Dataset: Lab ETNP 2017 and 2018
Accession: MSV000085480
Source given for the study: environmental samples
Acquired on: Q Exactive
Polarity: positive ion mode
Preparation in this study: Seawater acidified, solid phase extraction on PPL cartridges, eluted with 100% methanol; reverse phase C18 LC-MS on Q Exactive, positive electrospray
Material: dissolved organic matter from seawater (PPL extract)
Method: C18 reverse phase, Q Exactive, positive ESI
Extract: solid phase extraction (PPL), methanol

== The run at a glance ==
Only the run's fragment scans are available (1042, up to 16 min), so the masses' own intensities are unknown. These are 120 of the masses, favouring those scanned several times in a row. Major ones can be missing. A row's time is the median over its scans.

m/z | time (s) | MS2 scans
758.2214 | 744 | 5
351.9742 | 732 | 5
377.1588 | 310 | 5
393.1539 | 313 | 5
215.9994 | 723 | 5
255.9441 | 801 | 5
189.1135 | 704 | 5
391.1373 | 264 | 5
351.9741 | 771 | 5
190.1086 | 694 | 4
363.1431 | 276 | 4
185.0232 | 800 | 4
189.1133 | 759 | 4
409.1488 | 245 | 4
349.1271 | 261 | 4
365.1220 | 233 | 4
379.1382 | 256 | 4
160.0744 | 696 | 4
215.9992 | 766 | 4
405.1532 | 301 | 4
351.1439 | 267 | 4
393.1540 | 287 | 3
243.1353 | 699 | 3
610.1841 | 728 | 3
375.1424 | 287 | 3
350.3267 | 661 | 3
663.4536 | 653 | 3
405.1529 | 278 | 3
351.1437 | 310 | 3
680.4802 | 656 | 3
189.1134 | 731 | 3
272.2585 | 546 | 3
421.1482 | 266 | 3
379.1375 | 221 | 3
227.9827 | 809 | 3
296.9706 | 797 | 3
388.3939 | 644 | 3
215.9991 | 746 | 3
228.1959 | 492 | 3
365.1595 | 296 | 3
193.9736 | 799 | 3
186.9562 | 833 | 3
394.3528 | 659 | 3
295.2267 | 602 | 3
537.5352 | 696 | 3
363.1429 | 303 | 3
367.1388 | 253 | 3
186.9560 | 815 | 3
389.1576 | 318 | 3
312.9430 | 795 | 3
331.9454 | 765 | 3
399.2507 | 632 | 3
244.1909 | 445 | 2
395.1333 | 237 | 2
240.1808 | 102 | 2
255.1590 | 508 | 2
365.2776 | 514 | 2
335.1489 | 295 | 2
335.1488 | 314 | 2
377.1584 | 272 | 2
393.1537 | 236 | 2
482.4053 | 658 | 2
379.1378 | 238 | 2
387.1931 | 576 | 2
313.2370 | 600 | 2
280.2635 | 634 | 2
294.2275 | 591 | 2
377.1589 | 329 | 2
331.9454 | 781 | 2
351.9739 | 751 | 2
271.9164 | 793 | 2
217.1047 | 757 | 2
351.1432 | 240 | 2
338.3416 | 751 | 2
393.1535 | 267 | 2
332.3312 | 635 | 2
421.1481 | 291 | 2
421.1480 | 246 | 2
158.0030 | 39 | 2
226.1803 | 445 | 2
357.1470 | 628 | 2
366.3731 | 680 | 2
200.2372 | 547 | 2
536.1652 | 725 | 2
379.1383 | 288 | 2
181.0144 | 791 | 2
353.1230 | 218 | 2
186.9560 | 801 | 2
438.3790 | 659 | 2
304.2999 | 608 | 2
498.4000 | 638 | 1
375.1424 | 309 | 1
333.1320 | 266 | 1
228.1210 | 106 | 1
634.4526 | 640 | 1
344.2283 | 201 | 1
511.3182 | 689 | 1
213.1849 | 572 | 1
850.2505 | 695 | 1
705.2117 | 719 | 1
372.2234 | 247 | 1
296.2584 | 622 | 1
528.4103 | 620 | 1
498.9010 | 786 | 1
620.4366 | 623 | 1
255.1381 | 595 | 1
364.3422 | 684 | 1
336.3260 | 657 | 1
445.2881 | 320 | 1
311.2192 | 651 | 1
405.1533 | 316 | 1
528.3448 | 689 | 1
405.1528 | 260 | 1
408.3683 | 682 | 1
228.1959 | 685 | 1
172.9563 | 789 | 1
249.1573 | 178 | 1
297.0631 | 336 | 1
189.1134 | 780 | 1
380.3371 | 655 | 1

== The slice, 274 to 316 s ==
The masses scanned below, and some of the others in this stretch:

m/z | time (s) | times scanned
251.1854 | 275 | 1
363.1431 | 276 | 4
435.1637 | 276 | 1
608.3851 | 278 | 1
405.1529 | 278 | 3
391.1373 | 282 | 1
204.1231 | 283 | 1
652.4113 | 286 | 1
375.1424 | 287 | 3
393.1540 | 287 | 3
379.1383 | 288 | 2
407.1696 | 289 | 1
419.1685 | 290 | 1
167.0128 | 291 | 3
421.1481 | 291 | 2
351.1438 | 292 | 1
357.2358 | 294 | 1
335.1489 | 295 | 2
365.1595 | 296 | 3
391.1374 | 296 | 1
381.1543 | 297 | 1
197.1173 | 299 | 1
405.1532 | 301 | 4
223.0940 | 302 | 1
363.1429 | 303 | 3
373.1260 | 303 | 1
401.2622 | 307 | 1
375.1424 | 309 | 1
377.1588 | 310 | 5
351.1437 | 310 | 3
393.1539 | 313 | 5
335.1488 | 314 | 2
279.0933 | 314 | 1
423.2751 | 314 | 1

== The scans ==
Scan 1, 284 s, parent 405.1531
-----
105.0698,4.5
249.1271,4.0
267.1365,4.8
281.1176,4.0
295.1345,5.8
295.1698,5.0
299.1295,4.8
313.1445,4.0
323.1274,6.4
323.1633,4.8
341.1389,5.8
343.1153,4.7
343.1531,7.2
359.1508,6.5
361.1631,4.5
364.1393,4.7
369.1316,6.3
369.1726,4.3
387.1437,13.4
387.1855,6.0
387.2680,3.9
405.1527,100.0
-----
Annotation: Best ion formula, uncertain: C21H25O8+. May be an in-source fragment.

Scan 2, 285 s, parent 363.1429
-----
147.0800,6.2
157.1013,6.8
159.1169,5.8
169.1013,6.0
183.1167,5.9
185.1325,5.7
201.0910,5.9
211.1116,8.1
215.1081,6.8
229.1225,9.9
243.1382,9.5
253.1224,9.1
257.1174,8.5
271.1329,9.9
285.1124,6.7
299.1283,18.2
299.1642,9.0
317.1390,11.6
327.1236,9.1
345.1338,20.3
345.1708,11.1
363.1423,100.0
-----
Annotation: C19H23O7+; most likely C19H22O7 as [M+H]+. No structure assigned.
Peaks: 147.0800 = C10H11O+ | 157.1013 = C12H13+ | 159.1169 = C12H15+ | 169.1013 = C13H13+ (loss of C6H10O7) | 183.1167 = C14H15+ (loss of C5H8O7) | 185.1325 = C14H17+ (loss of C5H6O7) | 201.0910 = C13H13O2+ (loss of C6H10O5) | 211.1116 = C15H15O+ (loss of C4H8O6) | 229.1225 = C15H17O2+ (loss of C4H6O5) | 243.1382 = C16H19O2+ (loss of C3H4O5) | 253.1224 = C17H17O2+ (loss of C2H6O5) | 257.1174 = C16H17O3+ (loss of C3H6O4) | 271.1329 = C17H19O3+ (loss of C2H4O4) | 285.1124 = C17H17O4+ (loss of C2H6O3) | 299.1283 = C18H19O4+ (loss of CH2O2 + H2O) | 317.1390 = C18H21O5+ (loss of CH2O2) | 327.1236 = C19H19O5+ (loss of 2 H2O) | 345.1338 = C19H21O6+ (loss of H2O) | 363.1423 = C19H23O7+ (precursor)

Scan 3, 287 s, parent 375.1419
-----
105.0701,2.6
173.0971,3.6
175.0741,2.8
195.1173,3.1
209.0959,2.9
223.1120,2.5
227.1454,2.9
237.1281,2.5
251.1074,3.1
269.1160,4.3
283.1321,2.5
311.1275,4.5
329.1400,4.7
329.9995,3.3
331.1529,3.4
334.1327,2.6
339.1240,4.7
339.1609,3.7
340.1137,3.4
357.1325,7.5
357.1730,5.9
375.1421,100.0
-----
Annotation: Best ion formula, uncertain: C18H24NaO7+.

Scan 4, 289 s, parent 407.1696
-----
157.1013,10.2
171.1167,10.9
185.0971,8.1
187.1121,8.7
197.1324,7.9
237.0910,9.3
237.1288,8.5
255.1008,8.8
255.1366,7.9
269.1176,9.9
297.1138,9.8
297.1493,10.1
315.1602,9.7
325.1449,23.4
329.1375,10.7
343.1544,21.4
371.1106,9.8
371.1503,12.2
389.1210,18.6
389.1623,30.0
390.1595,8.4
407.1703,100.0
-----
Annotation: Best ion formula, uncertain: C21H27O8+.
Peaks: 157.1013 = C12H13+ | 171.1167 = C13H15+ | 185.0971 = C13H13O+ | 187.1121 = C13H15O+ | 197.1324 = C15H17+ | 255.1008 = C16H15O3+ (loss of C5H12O5) | 269.1176 = C17H17O3+ (loss of C4H10O5) | 297.1493 = C19H21O3+ (loss of C2H6O5) | 315.1602 = C19H23O4+ (loss of C2H4O4) | 343.1544 = C20H23O5+ (loss of CH2O2 + H2O) | 371.1503 = C21H23O6+ (loss of 2 H2O) | 407.1703 = C21H27O8+ (precursor)

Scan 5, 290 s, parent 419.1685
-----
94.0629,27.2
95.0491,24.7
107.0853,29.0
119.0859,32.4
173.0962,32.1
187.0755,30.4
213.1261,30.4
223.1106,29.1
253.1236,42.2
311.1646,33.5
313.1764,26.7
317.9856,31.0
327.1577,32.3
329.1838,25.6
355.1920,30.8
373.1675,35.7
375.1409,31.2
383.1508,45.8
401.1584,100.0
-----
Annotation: Mass differences fit H2O to 401.1584. By mass alone: 119.0859 C9H11+, 107.0853 C8H11+, 95.0491 C6H7O+. No confident formula. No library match.

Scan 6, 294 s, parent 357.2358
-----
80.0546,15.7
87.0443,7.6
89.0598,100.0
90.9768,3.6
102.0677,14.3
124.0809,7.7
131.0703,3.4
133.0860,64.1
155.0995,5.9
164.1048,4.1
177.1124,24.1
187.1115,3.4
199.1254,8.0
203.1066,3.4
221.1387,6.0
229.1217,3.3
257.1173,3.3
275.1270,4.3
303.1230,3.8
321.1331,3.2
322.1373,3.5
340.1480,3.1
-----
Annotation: By mass alone: 133.0860 C6H13O3+, 89.0598 C4H9O2+, 87.0443 C4H7O2+. No confident formula. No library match.

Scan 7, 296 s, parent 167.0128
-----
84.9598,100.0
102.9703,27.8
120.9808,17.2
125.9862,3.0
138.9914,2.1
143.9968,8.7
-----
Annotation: Reads as inorganic or metal-containing ion.

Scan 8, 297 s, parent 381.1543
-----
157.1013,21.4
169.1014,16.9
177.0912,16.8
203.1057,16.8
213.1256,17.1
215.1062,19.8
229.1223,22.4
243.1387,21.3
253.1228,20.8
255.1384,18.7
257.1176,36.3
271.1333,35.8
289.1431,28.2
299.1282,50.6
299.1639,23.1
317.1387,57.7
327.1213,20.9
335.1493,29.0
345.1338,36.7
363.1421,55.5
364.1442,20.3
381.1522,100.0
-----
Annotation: Mass differences fit 2 H2O to 345.1338, CH2O2 to 335.1493, CH2O2 + H2O to 317.1387. By mass alone: 169.1014 C13H13+, 157.1013 C12H13+. No confident formula. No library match.

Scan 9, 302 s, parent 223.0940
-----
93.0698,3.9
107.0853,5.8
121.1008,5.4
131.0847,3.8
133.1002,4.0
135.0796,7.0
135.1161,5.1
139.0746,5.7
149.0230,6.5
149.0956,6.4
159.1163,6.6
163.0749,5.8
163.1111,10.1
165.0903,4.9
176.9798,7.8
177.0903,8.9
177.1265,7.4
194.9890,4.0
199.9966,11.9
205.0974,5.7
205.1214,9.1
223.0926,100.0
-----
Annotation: By mass alone: 149.0230 C8H5O3+, 107.0853 C8H11+, 93.0698 C7H9+. No confident formula. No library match.

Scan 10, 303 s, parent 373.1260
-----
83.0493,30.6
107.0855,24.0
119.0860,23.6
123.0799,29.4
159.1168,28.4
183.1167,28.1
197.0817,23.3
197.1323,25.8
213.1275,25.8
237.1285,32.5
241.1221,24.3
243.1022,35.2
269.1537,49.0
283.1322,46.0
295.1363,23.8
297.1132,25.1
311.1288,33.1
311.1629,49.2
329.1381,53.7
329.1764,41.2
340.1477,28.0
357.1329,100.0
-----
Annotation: C18H22NaO7+; most likely C18H22O7 as [M+Na]+. No structure assigned. Another ion of the same compound would help confirm this.
Peaks: 83.0493 = C5H7O+ | 107.0855 = C8H11+ | 119.0860 = C9H11+ | 123.0799 = C8H11O+ | 159.1168 = C12H15+ | 183.1167 = C14H15+ (loss of C4H7NaO7) | 197.0817 = C10H13O4+ (loss of C8H9NaO3) | 197.1323 = C15H17+ (loss of C3H5NaO7) | 213.1275 = C15H17O+ (loss of C3H5NaO6) | 237.1285 = C17H17O+ | 241.1221 = C16H17O2+ (loss of C2H5NaO5) | 243.1022 = C15H15O3+ (loss of C3H7NaO4) | 297.1132 = C18H17O4+

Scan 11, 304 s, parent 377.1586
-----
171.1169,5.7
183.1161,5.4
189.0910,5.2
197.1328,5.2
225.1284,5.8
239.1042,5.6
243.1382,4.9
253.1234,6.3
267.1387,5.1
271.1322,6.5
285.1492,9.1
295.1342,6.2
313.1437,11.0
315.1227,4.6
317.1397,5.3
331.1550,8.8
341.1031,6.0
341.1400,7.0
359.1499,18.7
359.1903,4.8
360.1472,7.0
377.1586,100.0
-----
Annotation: C20H25O7+; most likely C20H24O7 as [M+H]+. No structure assigned.
Candidates for C20H24O7 [M+H]+, with the chance of each: 6% Ailanthone, C=C1C(O)C2(O)OCC34C(CC5C(C)=CC(=O)C(O)C5(C)C23)OC(=O)CC14 | 5% CC1C(=O)OC2CC34C5CC(C(C)(C)C)C36CC(=O)OC6OC4(C(=O)O5)C21 | 5% Shinjudilactone, CC1=CC(=O)C(O)C2(C)C1CC1OC(=O)CC3C(C)C4(O)C(=O)OCC13C42 | 84% none of these
Peaks: 171.1169 = C13H15+ | 183.1161 = C14H15+ (loss of C6H10O7) | 189.0910 = C12H13O2+ (loss of C8H12O5) | 197.1328 = C15H17+ (loss of C5H8O7) | 225.1284 = C16H17O+ (loss of C4H8O6) | 243.1382 = C16H19O2+ (loss of C4H6O5) | 253.1234 = C17H17O2+ (loss of C3H8O5) | 267.1387 = C18H19O2+ (loss of C2H6O5) | 271.1322 = C17H19O3+ (loss of C3H6O4) | 285.1492 = C18H21O3+ (loss of C2H4O4) | 313.1437 = C19H21O4+ (loss of CH2O2 + H2O) | 315.1227 = C18H19O5+ (loss of C2H6O2) | 331.1550 = C19H23O5+ (loss of CH2O2) | 359.1499 = C20H23O6+ (loss of H2O) | 377.1586 = C20H25O7+ (precursor)

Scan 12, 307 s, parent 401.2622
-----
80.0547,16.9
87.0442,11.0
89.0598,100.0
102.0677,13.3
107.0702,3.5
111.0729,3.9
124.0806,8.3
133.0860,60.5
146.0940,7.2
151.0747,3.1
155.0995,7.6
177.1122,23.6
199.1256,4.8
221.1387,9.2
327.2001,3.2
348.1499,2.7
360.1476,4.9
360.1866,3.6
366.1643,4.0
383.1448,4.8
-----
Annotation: By mass alone: 133.0860 C6H13O3+, 89.0598 C4H9O2+, 87.0442 C4H7O2+. No confident formula. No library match.

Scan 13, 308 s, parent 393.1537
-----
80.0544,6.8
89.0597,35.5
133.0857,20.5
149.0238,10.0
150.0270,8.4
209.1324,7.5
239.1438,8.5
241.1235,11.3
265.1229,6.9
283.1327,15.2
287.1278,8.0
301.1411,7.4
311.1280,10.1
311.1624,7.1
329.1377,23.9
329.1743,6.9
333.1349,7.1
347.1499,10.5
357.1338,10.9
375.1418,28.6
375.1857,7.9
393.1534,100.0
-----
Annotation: C20H25O8+; most likely C20H24O8 as [M+H]+. No structure assigned.
Peaks: 89.0597 = C4H9O2+ | 133.0857 = C6H13O3+ | 149.0238 = C8H5O3+ | 209.1324 = C16H17+ (loss of C4H8O8) | 239.1438 = C17H19O+ (loss of C3H6O7) | 265.1229 = C18H17O2+ | 283.1327 = C18H19O3+ (loss of C2H6O5) | 287.1278 = C17H19O4+ (loss of C3H6O4) | 311.1280 = C19H19O4+ | 329.1377 = C19H21O5+ (loss of CH2O2 + H2O) | 347.1499 = C19H23O6+ (loss of CH2O2) | 357.1338 = C20H21O6+ (loss of 2 H2O) | 393.1534 = C20H25O8+ (precursor)

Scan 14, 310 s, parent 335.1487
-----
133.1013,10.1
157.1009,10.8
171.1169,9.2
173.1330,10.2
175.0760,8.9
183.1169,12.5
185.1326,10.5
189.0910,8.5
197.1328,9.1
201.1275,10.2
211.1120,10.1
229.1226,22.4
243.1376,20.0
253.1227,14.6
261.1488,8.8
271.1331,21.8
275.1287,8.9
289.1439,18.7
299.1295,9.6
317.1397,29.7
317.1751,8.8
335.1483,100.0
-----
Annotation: C18H23O6+; most likely C18H22O6 as [M+H]+. No structure assigned.
Peaks: 133.1013 = C10H13+ | 157.1009 = C12H13+ (loss of C6H10O6) | 171.1169 = C13H15+ (loss of C5H8O6) | 173.1330 = C13H17+ (loss of C5H6O6) | 175.0760 = C11H11O2+ (loss of C7H12O4) | 183.1169 = C14H15+ (loss of C4H8O6) | 185.1326 = C14H17+ (loss of C4H6O6) | 189.0910 = C12H13O2+ (loss of C6H10O4) | 197.1328 = C15H17+ (loss of C3H6O6) | 201.1275 = C14H17O+ (loss of C4H6O5) | 211.1120 = C15H15O+ (loss of C3H8O5) | 229.1226 = C15H17O2+ (loss of C3H6O4) | 243.1376 = C16H19O2+ (loss of C2H4O4) | 253.1227 = C17H17O2+ | 261.1488 = C16H21O3+ (loss of C2H2O3) | 271.1331 = C17H19O3+ (loss of CH2O2 + H2O) | 275.1287 = C16H19O4+ (loss of C2H4O2) | 289.1439 = C17H21O4+ (loss of CH2O2) | 335.1483 = C18H23O6+ (precursor)

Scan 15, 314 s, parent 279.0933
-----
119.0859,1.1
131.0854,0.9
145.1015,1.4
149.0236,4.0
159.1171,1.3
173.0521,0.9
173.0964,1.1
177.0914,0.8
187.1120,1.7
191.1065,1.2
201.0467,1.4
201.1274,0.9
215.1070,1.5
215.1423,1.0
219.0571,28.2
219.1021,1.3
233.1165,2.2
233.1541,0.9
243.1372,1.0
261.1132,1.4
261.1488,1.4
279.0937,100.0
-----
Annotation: Best ion formula, uncertain: C18H16OP+. A better scan would help confirm this.

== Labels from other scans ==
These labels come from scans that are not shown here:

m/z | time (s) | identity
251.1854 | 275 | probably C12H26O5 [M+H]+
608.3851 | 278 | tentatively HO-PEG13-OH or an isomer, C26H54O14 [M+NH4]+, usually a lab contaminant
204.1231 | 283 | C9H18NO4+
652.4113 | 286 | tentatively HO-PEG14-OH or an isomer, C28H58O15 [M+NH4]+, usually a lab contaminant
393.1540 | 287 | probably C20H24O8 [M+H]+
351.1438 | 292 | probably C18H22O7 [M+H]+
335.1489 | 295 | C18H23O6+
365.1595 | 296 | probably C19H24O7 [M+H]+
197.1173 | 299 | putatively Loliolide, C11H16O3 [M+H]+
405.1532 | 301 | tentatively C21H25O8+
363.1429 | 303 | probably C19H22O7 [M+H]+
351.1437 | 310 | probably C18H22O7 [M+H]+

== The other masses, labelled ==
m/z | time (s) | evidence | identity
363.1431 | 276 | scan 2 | probably C19H22O7 [M+H]+
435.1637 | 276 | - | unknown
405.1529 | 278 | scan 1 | tentatively C21H25O8+
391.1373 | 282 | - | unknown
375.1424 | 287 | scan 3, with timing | tentatively C18H24NaO7+, though it may just be [M+H-H2O]+ of the molecule that gives 393.1540 (C20H24O8)
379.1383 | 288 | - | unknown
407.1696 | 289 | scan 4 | tentatively C21H27O8+
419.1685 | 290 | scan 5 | unknown
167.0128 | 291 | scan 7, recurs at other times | probably an inorganic or metal-containing ion (perhaps background, or a peak's tail)
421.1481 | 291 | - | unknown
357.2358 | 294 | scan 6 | unknown
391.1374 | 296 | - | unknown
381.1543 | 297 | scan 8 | unknown
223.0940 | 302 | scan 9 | unknown
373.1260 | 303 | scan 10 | probably C18H22O7 [M+Na]+
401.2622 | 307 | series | likely a PEG-type polymer or detergent, one of a series with steps of C2H4O
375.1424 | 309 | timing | probably [M+H-H2O]+ of the molecule that gives 393.1539 (C20H24O8)
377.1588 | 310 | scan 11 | probably C20H24O7 [M+H]+
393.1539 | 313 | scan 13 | probably C20H24O8 [M+H]+
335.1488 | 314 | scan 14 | probably C18H22O6 [M+H]+
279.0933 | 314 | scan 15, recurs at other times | tentatively C18H16OP+ (perhaps background, or a peak's tail)
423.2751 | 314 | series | likely a PEG-type polymer or detergent, one of a series with steps of C2H4O

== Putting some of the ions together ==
- At 313 s, 2 masses probably come from one molecule, C20H24O8: 393.1539 [M+H]+ and 375.1424 [M+H-H2O]+.